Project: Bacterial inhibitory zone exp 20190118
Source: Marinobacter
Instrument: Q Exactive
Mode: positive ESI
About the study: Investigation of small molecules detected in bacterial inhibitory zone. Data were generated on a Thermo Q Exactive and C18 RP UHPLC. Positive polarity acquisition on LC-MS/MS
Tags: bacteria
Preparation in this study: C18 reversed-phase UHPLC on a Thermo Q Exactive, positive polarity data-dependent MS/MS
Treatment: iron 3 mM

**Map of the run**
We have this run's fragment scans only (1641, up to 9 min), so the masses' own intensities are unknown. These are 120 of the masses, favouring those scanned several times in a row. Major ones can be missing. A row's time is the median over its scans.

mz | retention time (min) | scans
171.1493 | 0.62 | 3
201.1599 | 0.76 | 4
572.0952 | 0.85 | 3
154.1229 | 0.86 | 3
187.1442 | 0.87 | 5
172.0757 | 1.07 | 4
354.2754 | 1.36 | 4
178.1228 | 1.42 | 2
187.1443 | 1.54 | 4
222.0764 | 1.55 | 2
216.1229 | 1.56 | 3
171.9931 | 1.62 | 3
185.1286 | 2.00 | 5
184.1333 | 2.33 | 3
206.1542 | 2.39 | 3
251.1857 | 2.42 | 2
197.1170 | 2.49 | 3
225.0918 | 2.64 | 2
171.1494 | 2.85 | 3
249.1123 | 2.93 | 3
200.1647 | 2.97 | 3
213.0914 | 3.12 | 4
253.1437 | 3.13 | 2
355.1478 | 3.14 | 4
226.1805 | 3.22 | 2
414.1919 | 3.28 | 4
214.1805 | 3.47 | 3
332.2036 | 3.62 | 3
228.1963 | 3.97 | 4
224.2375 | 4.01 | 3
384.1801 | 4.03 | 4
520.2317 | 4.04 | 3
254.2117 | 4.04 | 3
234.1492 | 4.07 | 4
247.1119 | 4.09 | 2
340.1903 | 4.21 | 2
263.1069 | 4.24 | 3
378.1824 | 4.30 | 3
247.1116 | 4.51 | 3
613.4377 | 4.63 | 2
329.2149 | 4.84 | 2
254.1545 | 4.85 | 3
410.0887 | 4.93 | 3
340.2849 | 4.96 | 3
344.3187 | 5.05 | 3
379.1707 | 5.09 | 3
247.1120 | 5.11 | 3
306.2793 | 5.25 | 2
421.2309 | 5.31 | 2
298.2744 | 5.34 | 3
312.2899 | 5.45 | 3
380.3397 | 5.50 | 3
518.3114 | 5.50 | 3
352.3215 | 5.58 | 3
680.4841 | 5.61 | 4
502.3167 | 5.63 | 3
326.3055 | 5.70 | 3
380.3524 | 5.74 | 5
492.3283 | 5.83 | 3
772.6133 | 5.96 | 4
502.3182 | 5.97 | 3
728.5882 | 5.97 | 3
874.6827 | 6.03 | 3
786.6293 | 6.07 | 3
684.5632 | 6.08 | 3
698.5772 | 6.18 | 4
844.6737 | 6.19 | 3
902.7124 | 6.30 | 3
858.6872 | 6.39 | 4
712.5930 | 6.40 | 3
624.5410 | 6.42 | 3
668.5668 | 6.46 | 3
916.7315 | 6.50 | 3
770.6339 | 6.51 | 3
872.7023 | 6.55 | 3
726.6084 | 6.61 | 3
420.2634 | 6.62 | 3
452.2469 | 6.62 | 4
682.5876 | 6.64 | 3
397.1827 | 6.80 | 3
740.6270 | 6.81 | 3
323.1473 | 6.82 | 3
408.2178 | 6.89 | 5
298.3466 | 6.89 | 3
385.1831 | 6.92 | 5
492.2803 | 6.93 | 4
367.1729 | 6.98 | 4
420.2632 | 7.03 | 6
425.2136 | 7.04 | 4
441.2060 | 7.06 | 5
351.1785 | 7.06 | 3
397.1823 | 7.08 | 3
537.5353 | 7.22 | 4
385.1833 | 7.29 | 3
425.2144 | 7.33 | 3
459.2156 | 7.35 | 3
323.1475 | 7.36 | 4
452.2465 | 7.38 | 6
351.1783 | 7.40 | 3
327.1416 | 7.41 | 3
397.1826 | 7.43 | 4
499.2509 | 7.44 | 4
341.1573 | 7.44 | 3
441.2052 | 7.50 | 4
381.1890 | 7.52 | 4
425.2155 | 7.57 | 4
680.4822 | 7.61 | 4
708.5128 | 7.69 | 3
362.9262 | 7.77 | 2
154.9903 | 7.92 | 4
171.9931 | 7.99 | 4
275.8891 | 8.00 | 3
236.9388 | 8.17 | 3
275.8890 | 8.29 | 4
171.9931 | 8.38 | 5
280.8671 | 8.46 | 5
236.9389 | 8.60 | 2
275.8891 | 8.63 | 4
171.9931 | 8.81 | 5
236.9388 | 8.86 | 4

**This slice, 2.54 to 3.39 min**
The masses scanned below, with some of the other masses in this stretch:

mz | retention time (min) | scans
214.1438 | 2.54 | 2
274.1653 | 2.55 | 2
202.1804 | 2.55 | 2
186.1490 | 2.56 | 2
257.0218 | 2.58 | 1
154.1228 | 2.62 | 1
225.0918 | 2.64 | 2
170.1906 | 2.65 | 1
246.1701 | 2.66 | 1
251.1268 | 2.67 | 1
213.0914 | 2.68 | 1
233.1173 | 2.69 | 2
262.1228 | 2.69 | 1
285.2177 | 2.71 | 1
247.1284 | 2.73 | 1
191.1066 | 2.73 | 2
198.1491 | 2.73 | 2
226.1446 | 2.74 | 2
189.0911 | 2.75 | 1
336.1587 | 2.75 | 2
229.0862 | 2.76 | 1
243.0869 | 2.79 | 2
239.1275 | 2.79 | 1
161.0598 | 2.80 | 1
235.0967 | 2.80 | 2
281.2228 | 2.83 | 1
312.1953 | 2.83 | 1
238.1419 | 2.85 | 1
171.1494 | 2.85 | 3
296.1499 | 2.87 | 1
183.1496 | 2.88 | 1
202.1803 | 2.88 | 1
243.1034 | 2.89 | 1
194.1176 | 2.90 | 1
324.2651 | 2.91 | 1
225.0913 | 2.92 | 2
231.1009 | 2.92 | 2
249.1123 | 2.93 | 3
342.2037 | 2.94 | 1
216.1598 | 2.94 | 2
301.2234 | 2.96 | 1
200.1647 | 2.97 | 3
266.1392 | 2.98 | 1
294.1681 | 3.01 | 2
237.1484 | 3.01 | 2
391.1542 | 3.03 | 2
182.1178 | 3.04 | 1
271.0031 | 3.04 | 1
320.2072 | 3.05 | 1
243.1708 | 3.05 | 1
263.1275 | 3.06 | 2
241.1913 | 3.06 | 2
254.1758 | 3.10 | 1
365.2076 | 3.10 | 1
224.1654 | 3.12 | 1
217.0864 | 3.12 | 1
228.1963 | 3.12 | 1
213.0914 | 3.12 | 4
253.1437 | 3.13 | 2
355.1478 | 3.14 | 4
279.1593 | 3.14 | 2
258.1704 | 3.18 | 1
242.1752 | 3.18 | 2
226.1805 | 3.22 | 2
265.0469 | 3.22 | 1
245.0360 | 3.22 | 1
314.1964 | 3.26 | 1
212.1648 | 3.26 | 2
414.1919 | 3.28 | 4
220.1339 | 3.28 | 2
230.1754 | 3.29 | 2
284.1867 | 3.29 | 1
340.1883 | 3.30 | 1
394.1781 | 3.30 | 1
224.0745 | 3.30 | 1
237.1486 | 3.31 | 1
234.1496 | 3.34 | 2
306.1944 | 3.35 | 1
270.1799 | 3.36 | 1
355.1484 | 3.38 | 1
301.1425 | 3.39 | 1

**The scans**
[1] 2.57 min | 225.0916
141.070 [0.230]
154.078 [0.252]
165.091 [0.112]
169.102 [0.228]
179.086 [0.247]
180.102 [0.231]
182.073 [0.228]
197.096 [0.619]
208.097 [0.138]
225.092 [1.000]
The ion is C15H13O2+. Confidence 0.99.
Peak assignments:
141.070 C11H9+ (C4H4O2 lost)
154.078 C12H10+•
169.102 C13H13+ (C2O2 lost)
179.086 C14H11+ (CH2O2 lost)
182.073 C13H10O+•
197.096 C14H13O+ (CO lost)
225.092 C15H13O2+ precursor

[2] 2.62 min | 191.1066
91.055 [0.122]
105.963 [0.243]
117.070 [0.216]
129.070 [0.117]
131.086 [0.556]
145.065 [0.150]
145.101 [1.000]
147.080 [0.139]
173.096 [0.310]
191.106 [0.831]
The ion is C12H15O2+. Confidence 1.00.
Peak assignments:
91.055 C7H7+
117.070 C9H9+ (C3H6O2 lost)
129.070 C10H9+ (C2H6O2 lost)
131.086 C10H11+ (C2H4O2 lost)
145.065 C10H9O+ (C2H6O lost)
145.101 C11H13+ (CH2O2 lost)
147.080 C10H11O+ (C2H4O lost)
173.096 C12H13O+ (H2O lost)
191.106 C12H15O2+ precursor

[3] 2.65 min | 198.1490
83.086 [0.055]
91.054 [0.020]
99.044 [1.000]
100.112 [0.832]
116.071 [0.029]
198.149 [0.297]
Likely formula C11H19NO2 ([M+H]+, ion C11H20NO2+). Confidence 0.97.
Peak assignments:
83.086 C6H11+
99.044 C5H7O2+ (C6H13N lost)
100.112 C6H14N+ (C5H6O2 lost)
198.149 C11H20NO2+ precursor
Ranked candidates for C11H19NO2 [M+H]+:
N-cyclohexyl-4-oxopentanamide, CC(=O)CCC(=O)NC1CCCCC1: 36%
something else: 64%

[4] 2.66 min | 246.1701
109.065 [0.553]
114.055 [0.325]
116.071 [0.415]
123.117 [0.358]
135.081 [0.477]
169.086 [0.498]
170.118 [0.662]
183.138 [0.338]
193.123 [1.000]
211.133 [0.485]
The ion is C12H24NO4+. Confidence 1.00.
Peak assignments:
109.065 C7H9O+
123.117 C9H15+
135.081 C9H11O+
169.086 C9H13O3+
170.118 C9H16NO2+ (C3H8O2 lost)
183.138 C11H19O2+ (CH5NO2 lost)
193.123 C12H17O2+ (2 H2O + NH3 lost)
211.133 C12H19O3+ (H2O + NH3 lost)

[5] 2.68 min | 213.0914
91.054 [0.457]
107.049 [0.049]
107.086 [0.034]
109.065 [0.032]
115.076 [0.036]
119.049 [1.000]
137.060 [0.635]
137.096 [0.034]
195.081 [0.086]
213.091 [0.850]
The ion is C14H13O2+. Confidence 1.00.
Peak assignments:
91.054 C7H7+
107.049 C7H7O+
119.049 C8H7O+ (C6H6O lost)
137.060 C8H9O2+ (C6H4 lost)
195.081 C14H11O+ (H2O lost)
213.091 C14H13O2+ precursor

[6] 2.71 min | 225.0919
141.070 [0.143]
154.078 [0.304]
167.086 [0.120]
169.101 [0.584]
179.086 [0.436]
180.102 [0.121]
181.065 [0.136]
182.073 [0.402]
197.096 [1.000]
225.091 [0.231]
The ion is C15H13O2+. Confidence 0.99.
Peak assignments:
141.070 C11H9+ (C4H4O2 lost)
154.078 C12H10+•
167.086 C13H11+ (C2H2O2 lost)
169.101 C13H13+ (C2O2 lost)
179.086 C14H11+ (CH2O2 lost)
181.065 C13H9O+ (C2H4O lost)
182.073 C13H10O+•
197.096 C14H13O+ (CO lost)
225.091 C15H13O2+ precursor

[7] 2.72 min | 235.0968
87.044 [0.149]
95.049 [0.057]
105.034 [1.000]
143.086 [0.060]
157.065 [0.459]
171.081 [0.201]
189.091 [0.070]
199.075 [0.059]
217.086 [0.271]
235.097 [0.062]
The ion is C13H15O4+. Confidence 1.00.
Peak assignments:
87.044 C4H7O2+
95.049 C6H7O+
105.034 C7H5O+
143.086 C11H11+ (C2H4O4 lost)
157.065 C11H9O+ (C2H6O3 lost)
171.081 C12H11O+ (CH2O2 + H2O lost)
189.091 C12H13O2+ (CH2O2 lost)
199.075 C13H11O2+ (2 H2O lost)
217.086 C13H13O3+ (H2O lost)
235.097 C13H15O4+ precursor

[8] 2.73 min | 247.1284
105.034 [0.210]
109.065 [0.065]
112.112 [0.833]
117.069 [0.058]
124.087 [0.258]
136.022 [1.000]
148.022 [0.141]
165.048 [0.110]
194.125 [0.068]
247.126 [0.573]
Fragments with one fitting formula: 124.087 C6H10N3+, 112.112 C7H14N+, 109.065 C7H9O+. No confident formula. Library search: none.

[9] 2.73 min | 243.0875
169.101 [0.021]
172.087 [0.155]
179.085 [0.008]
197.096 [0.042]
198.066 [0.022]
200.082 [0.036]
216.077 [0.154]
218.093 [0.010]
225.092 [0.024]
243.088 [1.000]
lumichrome, C12H10N4O2, [M+H]+, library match (level 2). SMILES c1c(C)c(C)cc2nc3nc(O)nc(O)c3nc12.
Peak assignments:
172.087 C10H10N3+ (C2HNO2 lost)
198.066 C11H8N3O+ (CH3NO lost)
200.082 C11H10N3O+ (HNCO lost)
216.077 C11H10N3O2+ (HCN lost)
243.088 C12H11N4O2+ precursor

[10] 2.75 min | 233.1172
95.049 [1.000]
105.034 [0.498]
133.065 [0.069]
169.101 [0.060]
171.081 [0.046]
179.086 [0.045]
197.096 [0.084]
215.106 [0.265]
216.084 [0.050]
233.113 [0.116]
The ion is C14H17O3+. Confidence 1.00. Class: Organooxygen compounds.
Peak assignments:
95.049 C6H7O+
105.034 C7H5O+
133.065 C9H9O+
169.101 C13H13+ (CH2O2 + H2O lost)
171.081 C12H11O+ (C2H6O2 lost)
179.086 C14H11+ (3 H2O lost)
197.096 C14H13O+ (2 H2O lost)
215.106 C14H15O2+ (H2O lost)

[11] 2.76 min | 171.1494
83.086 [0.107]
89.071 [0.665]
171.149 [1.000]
Likely formula C9H18N2O ([M+H]+, ion C9H19N2O+). Confidence 0.93.
Peak assignments:
83.086 C6H11+ (C3H8N2O lost)
89.071 C3H9N2O+ (C6H10 lost)
171.149 C9H19N2O+ precursor
Ranked candidates for C9H18N2O [M+H]+:
2-amino-N-cyclohexylpropanamide, CC(N)C(=O)NC1CCCCC1: 8%
2-(methylamino)-N-(1-methylcyclopentyl)acetamide, CNCC(=O)NC1(C)CCCC1: 4%
1-Cyclohexyl-3-ethylurea, CCNC(=O)NC1CCCCC1: 4%
something else: 84%

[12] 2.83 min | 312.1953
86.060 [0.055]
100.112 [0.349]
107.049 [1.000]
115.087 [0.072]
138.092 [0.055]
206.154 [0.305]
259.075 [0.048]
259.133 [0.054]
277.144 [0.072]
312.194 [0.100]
Likely formula C20H25NO2 ([M+H]+, ion C20H26NO2+). Confidence 0.87.
Peak assignments:
86.060 C4H8NO+
100.112 C6H14N+
107.049 C7H7O+
138.092 C8H12NO+
206.154 C13H20NO+
312.194 C20H26NO2+ precursor

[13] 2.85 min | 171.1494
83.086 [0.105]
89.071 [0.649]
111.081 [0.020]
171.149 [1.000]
The ion is C9H19N2O+. Confidence 1.00.
Peak assignments:
83.086 C6H11+ (C3H8N2O lost)
89.071 C3H9N2O+ (C6H10 lost)
171.149 C9H19N2O+ precursor

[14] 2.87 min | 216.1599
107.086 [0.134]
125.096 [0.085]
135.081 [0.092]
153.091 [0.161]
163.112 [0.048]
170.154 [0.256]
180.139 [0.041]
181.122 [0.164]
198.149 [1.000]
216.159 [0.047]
Likely formula C11H21NO3 ([M+H]+, ion C11H22NO3+). Confidence 0.80.
Peak assignments:
107.086 C8H11+
125.096 C8H13O+ (C3H9NO2 lost)
135.081 C9H11O+
153.091 C9H13O2+
163.112 C11H15O+ (2 H2O + NH3 lost)
170.154 C10H20NO+ (CH2O2 lost)
180.139 C11H18NO+ (2 H2O lost)
181.122 C11H17O2+ (H2O + NH3 lost)
198.149 C11H20NO2+ (H2O lost)
216.159 C11H22NO3+ precursor
Ranked candidates for C11H21NO3 [M+H]+:
CN(C)C(=O)CCCCCCCC(=O)O (in silico): 19%
something else: 81%

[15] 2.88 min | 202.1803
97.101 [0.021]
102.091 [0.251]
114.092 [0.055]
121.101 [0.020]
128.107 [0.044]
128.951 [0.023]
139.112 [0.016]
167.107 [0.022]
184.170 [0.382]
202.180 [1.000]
The ion is C11H24NO2+. Confidence 1.00.
Peak assignments:
97.101 C7H13+
121.101 C9H13+
139.112 C9H15O+
184.170 C11H22NO+ (H2O lost)
202.180 C11H24NO2+ precursor

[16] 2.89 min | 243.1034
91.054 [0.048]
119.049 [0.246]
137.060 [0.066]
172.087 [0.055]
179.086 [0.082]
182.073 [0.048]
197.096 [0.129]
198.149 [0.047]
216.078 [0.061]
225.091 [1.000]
Likely formula C15H14O3 ([M+H]+, ion C15H15O3+). Confidence 0.96.
Peak assignments:
91.054 C7H7+
119.049 C8H7O+
137.060 C8H9O2+
179.086 C14H11+ (CH2O2 + H2O lost)
197.096 C14H13O+ (CH2O2 lost)
225.091 C15H13O2+ (H2O lost)

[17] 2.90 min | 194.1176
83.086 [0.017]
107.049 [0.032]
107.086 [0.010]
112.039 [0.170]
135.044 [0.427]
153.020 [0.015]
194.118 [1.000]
The ion is C11H16NO2+. May be an in-source fragment. Confidence 1.00.
Peak assignments:
83.086 C6H11+
107.049 C7H7O+ (C4H9NO lost)
112.039 C5H6NO2+ (C6H10 lost)
135.044 C8H7O2+ (C3H9N lost)
194.118 C11H16NO2+ precursor

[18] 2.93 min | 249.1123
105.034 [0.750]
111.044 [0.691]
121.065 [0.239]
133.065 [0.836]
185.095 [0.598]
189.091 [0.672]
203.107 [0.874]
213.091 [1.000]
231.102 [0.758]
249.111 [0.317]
The ion is C14H17O4+. Confidence 1.00.
Peak assignments:
105.034 C7H5O+
111.044 C6H7O2+
121.065 C8H9O+
133.065 C9H9O+
189.091 C12H13O2+ (C2H4O2 lost)
203.107 C13H15O2+ (CH2O2 lost)
213.091 C14H13O2+ (2 H2O lost)
231.102 C14H15O3+ (H2O lost)
249.111 C14H17O4+ precursor

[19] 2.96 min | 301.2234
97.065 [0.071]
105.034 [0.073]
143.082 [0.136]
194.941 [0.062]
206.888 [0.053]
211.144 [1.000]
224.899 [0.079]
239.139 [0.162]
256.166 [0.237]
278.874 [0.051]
Neutral losses: C2H7N to 256.166. Fragments with one fitting formula: 143.082 C6H11N2O2+, 97.065 C6H9O+. Ranked ion formulas (unconfirmed): C14H29N4O3+, score 0.15. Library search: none.

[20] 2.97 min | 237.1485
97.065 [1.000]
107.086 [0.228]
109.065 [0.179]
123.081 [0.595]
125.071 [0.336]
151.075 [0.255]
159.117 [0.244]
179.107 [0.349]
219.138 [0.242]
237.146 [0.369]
The ion is C14H21O3+. Confidence 1.00.
Peak assignments:
97.065 C6H9O+
107.086 C8H11+
109.065 C7H9O+
151.075 C9H11O2+ (C5H10O lost)
159.117 C12H15+ (C2H6O3 lost)
179.107 C11H15O2+ (C3H6O lost)
219.138 C14H19O2+ (H2O lost)
237.146 C14H21O3+ precursor
Ranked candidates for C14H20O3 [M+H]+:
CC(=O)C=C(C)C12OOC(C=C1C)CC2(C)C: 10%
something else: 90%

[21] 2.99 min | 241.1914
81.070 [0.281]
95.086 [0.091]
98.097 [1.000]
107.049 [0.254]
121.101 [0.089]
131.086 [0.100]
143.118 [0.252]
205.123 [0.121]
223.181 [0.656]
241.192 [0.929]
The ion is C13H25N2O2+. Confidence 0.99.
Peak assignments:
81.070 C6H9+
95.086 C7H11+
98.097 C6H12N+
107.049 C7H7O+
121.101 C9H13+
131.086 C10H11+
143.118 C7H15N2O+ (C6H10O lost)
223.181 C13H23N2O+ (H2O lost)
241.192 C13H25N2O2+ precursor

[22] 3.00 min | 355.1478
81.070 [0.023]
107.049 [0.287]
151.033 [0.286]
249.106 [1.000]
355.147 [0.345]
Likely formula C20H22N2O2S ([M+H]+, ion C20H23N2O2S+). Confidence 0.89.
Peak assignments:
107.049 C7H7O+
151.033 C7H7N2S+
249.106 C13H17N2OS+
355.147 C20H23N2O2S+ precursor

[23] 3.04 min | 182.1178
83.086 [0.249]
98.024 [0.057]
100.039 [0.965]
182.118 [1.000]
The ion is C10H16NO2+. Confidence 0.99.
Peak assignments:
83.086 C6H11+ (C4H5NO2 lost)
98.024 C4H4NO2+ (C6H12 lost)
100.039 C4H6NO2+ (C6H10 lost)
182.118 C10H16NO2+ precursor

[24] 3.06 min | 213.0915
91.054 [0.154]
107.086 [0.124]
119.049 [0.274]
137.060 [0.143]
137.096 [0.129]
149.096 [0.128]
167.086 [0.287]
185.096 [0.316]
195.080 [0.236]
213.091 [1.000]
The ion is C14H13O2+. Confidence 1.00.
Peak assignments:
91.054 C7H7+
119.049 C8H7O+ (C6H6O lost)
137.060 C8H9O2+ (C6H4 lost)
167.086 C13H11+ (CH2O2 lost)
185.096 C13H13O+ (CO lost)
195.080 C14H11O+ (H2O lost)
213.091 C14H13O2+ precursor

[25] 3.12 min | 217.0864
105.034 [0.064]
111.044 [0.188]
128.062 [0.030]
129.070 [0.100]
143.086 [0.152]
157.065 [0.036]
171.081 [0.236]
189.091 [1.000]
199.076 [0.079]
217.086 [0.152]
The ion is C13H13O3+. Confidence 1.00.
Peak assignments:
105.034 C7H5O+
111.044 C6H7O2+
129.070 C10H9+ (C3H4O3 lost)
143.086 C11H11+ (C2H2O3 lost)
171.081 C12H11O+ (CH2O2 lost)
189.091 C12H13O2+ (CO lost)
199.076 C13H11O2+ (H2O lost)
217.086 C13H13O3+ precursor

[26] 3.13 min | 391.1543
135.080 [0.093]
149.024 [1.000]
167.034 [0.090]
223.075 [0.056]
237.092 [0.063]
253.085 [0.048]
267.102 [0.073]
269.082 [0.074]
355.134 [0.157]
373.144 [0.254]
The ion is C24H23O5+. Confidence 0.99.
Peak assignments:
135.080 C9H11O+
149.024 C8H5O3+
167.034 C8H7O4+
223.075 C15H11O2+
237.092 C16H13O2+
253.085 C16H13O3+
267.102 C17H15O3+
269.082 C16H13O4+
355.134 C24H19O3+ (2 H2O lost)
373.144 C24H21O4+ (H2O lost)

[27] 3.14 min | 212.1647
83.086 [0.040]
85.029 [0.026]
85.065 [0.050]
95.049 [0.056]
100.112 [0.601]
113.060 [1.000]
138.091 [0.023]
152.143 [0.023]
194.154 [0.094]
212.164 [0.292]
The ion is C12H22NO2+. Confidence 1.00.
Peak assignments:
85.065 C5H9O+
95.049 C6H7O+
100.112 C6H14N+
113.060 C6H9O2+ (C6H13N lost)
194.154 C12H20NO+ (H2O lost)
212.164 C12H22NO2+ precursor

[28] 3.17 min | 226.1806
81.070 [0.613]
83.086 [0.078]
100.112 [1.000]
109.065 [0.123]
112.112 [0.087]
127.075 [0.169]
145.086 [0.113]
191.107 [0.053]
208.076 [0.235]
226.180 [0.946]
The ion is C13H24NO2+. Confidence 1.00.
Peak assignments:
81.070 C6H9+
83.086 C6H11+
100.112 C6H14N+
109.065 C7H9O+
112.112 C7H14N+
127.075 C7H11O2+ (C6H13N lost)
226.180 C13H24NO2+ precursor

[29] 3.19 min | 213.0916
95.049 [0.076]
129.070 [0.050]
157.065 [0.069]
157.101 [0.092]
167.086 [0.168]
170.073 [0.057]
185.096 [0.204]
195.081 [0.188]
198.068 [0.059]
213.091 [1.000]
The ion is C14H13O2+. Confidence 1.00.
Peak assignments:
95.049 C6H7O+
129.070 C10H9+ (C4H4O2 lost)
157.065 C11H9O+ (C3H4O lost)
157.101 C12H13+ (C2O2 lost)
167.086 C13H11+ (CH2O2 lost)
170.073 C12H10O+•
185.096 C13H13O+ (CO lost)
195.081 C14H11O+ (H2O lost)
198.068 C13H10O2+•
213.091 C14H13O2+ precursor

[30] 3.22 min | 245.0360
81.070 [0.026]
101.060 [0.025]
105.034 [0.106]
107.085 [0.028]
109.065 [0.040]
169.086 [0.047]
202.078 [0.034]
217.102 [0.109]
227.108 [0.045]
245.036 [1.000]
No confident formula. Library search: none.

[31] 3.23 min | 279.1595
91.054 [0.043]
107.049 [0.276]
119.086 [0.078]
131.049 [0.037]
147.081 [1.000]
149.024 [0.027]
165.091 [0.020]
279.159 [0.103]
The ion is C16H23O4+. Confidence 1.00.
Peak assignments:
91.054 C7H7+
107.049 C7H7O+
119.086 C9H11+
147.081 C10H11O+
279.159 C16H23O4+ precursor

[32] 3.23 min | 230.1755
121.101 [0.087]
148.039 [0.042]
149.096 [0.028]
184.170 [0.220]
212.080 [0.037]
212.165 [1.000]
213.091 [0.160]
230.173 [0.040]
Likely formula C12H23NO3 ([M+H]+, ion C12H24NO3+). Confidence 0.97. Class: Fatty Acyls.
Peak assignments:
121.101 C9H13+
184.170 C11H22NO+ (CH2O2 lost)
212.165 C12H22NO2+ (H2O lost)
230.173 C12H24NO3+ precursor
Ranked candidates for C12H23NO3 [M+H]+:
10-(dimethylamino)-10-oxodecanoic acid, CN(C)C(=O)CCCCCCCCC(=O)O (in silico): 20%
something else: 80%

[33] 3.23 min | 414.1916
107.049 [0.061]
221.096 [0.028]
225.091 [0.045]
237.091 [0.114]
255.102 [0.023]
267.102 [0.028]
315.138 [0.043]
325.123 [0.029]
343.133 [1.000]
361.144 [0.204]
The ion is C23H28NO6+. Confidence 0.98. Class: Benzene and substituted derivatives.
Peak assignments:
107.049 C7H7O+
225.091 C15H13O2+
237.091 C16H13O2+
315.138 C22H19O2+
343.133 C23H19O3+
361.144 C23H21O4+ (2 H2O + NH3 lost)

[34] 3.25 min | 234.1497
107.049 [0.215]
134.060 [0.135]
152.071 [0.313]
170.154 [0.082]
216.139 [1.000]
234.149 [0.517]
The ion is C14H20NO2+. Confidence 0.98.
Peak assignments:
107.049 C7H7O+
134.060 C8H8NO+
152.071 C8H10NO2+ (C6H10 lost)
216.139 C14H18NO+ (H2O lost)
234.149 C14H20NO2+ precursor

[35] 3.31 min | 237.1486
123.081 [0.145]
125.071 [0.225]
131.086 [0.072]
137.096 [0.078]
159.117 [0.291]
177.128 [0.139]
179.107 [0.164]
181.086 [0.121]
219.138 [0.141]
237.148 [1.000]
The ion is C14H21O3+. Confidence 1.00.
Peak assignments:
131.086 C10H11+
137.096 C9H13O+
159.117 C12H15+ (C2H6O3 lost)
177.128 C12H17O+ (C2H4O2 lost)
179.107 C11H15O2+ (C3H6O lost)
181.086 C10H13O3+ (C4H8 lost)
219.138 C14H19O2+ (H2O lost)
237.148 C14H21O3+ precursor
Ranked candidates for C14H20O3 [M+H]+:
CC(=O)C=C(C)C12OOC(C=C1C)CC2(C)C: 10%
something else: 90%

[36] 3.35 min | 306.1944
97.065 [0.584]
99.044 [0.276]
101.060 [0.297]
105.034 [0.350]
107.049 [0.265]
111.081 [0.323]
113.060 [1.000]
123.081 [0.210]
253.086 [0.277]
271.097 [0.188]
Fragments with one fitting formula: 113.060 C6H9O2+, 111.081 C7H11O+, 101.060 C5H9O2+, 99.044 C5H7O2+, 97.065 C6H9O+. No confident formula. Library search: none.

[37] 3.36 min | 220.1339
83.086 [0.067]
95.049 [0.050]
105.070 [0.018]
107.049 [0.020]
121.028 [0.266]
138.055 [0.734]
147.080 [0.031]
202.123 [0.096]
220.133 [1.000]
Likely formula C13H17NO2 ([M+H]+, ion C13H18NO2+). Confidence 0.99. Class: Benzene and substituted derivatives.
Peak assignments:
83.086 C6H11+
95.049 C6H7O+
121.028 C7H5O2+ (C6H13N lost)
138.055 C7H8NO2+ (C6H10 lost)
147.080 C10H11O+ (C3H7NO lost)
202.123 C13H16NO+ (H2O lost)
220.133 C13H18NO2+ precursor
Ranked candidates for C13H17NO2 [M+H]+:
N-cyclohexyl-4-hydroxybenzamide, O=C(NC1CCCCC1)c1ccc(O)cc1: 10%
N-cyclohexyl-2-hydroxybenzamide, O=C(NC1CCCCC1)c1ccccc1O: 8%
something else: 82%

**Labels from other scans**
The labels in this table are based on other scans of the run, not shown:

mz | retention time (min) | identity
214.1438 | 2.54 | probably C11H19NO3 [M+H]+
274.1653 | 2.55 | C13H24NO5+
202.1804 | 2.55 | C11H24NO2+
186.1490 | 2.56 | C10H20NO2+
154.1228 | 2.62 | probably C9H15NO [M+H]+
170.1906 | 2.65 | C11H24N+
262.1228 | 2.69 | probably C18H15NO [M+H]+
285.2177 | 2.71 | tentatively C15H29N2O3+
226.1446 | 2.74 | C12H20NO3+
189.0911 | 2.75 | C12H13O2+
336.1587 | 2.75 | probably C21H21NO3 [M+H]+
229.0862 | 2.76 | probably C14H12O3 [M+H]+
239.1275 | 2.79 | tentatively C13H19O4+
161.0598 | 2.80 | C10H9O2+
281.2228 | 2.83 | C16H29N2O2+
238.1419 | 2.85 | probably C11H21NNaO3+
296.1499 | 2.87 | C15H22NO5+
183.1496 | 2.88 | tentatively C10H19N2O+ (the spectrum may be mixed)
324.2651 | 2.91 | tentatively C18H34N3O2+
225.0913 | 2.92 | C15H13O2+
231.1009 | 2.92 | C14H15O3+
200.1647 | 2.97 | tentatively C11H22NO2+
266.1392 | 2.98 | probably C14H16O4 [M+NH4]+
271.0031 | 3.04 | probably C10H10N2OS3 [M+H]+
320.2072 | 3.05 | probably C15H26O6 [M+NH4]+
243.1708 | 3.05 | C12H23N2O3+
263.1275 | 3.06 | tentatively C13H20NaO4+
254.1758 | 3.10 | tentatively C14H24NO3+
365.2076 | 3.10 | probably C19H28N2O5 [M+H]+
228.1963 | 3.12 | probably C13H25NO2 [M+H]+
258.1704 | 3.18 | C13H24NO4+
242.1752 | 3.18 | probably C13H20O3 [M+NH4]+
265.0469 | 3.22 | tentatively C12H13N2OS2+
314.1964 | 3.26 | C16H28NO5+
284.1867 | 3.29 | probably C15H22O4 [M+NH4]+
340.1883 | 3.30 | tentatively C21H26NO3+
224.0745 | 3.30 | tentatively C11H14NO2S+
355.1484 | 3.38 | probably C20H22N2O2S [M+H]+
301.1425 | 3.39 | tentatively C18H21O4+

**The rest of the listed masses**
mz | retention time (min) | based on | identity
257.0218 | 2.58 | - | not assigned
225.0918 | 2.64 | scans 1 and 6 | C15H13O2+
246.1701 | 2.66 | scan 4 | C12H24NO4+
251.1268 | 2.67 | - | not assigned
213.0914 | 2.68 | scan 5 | C14H13O2+
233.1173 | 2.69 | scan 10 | C14H17O3+
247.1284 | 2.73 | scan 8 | not assigned
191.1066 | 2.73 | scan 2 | C12H15O2+
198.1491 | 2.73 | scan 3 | probably C11H19NO2 [M+H]+
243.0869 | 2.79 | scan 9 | putatively lumichrome, C12H10N4O2 [M+H]+
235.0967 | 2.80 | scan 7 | C13H15O4+
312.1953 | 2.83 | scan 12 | probably C20H25NO2 [M+H]+
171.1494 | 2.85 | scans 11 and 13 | probably C9H18N2O [M+H]+
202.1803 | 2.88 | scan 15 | C11H24NO2+
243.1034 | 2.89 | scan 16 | probably C15H14O3 [M+H]+
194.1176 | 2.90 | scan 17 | C11H16NO2+
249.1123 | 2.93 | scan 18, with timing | probably [M+H]+ of the molecule that gives 266.1392 (C14H16O4)
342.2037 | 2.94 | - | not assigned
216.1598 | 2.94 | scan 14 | probably C11H21NO3 [M+H]+
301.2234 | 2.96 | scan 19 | not assigned
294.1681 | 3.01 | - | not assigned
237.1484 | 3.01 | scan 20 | C14H21O3+
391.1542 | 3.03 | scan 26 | C24H23O5+
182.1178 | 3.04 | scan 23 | C10H16NO2+
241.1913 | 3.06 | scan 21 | C13H25N2O2+
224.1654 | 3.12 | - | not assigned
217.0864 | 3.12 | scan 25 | C13H13O3+
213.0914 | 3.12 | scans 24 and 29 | C14H13O2+
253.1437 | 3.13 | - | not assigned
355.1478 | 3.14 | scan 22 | probably C20H22N2O2S [M+H]+
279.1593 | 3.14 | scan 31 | C16H23O4+
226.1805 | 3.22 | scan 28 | C13H24NO2+
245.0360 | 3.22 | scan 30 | not assigned
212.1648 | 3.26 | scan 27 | C12H22NO2+
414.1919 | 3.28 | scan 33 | C23H28NO6+
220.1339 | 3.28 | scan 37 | probably C13H17NO2 [M+H]+
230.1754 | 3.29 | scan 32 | probably C12H23NO3 [M+H]+
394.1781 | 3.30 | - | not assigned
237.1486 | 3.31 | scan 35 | C14H21O3+
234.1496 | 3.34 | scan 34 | C14H20NO2+
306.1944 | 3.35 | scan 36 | not assigned
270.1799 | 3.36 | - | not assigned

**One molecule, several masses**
- At 2.98 min, 2 masses probably come from one molecule, C14H16O4: 266.1392 [M+NH4]+ and 249.1123 [M+H]+.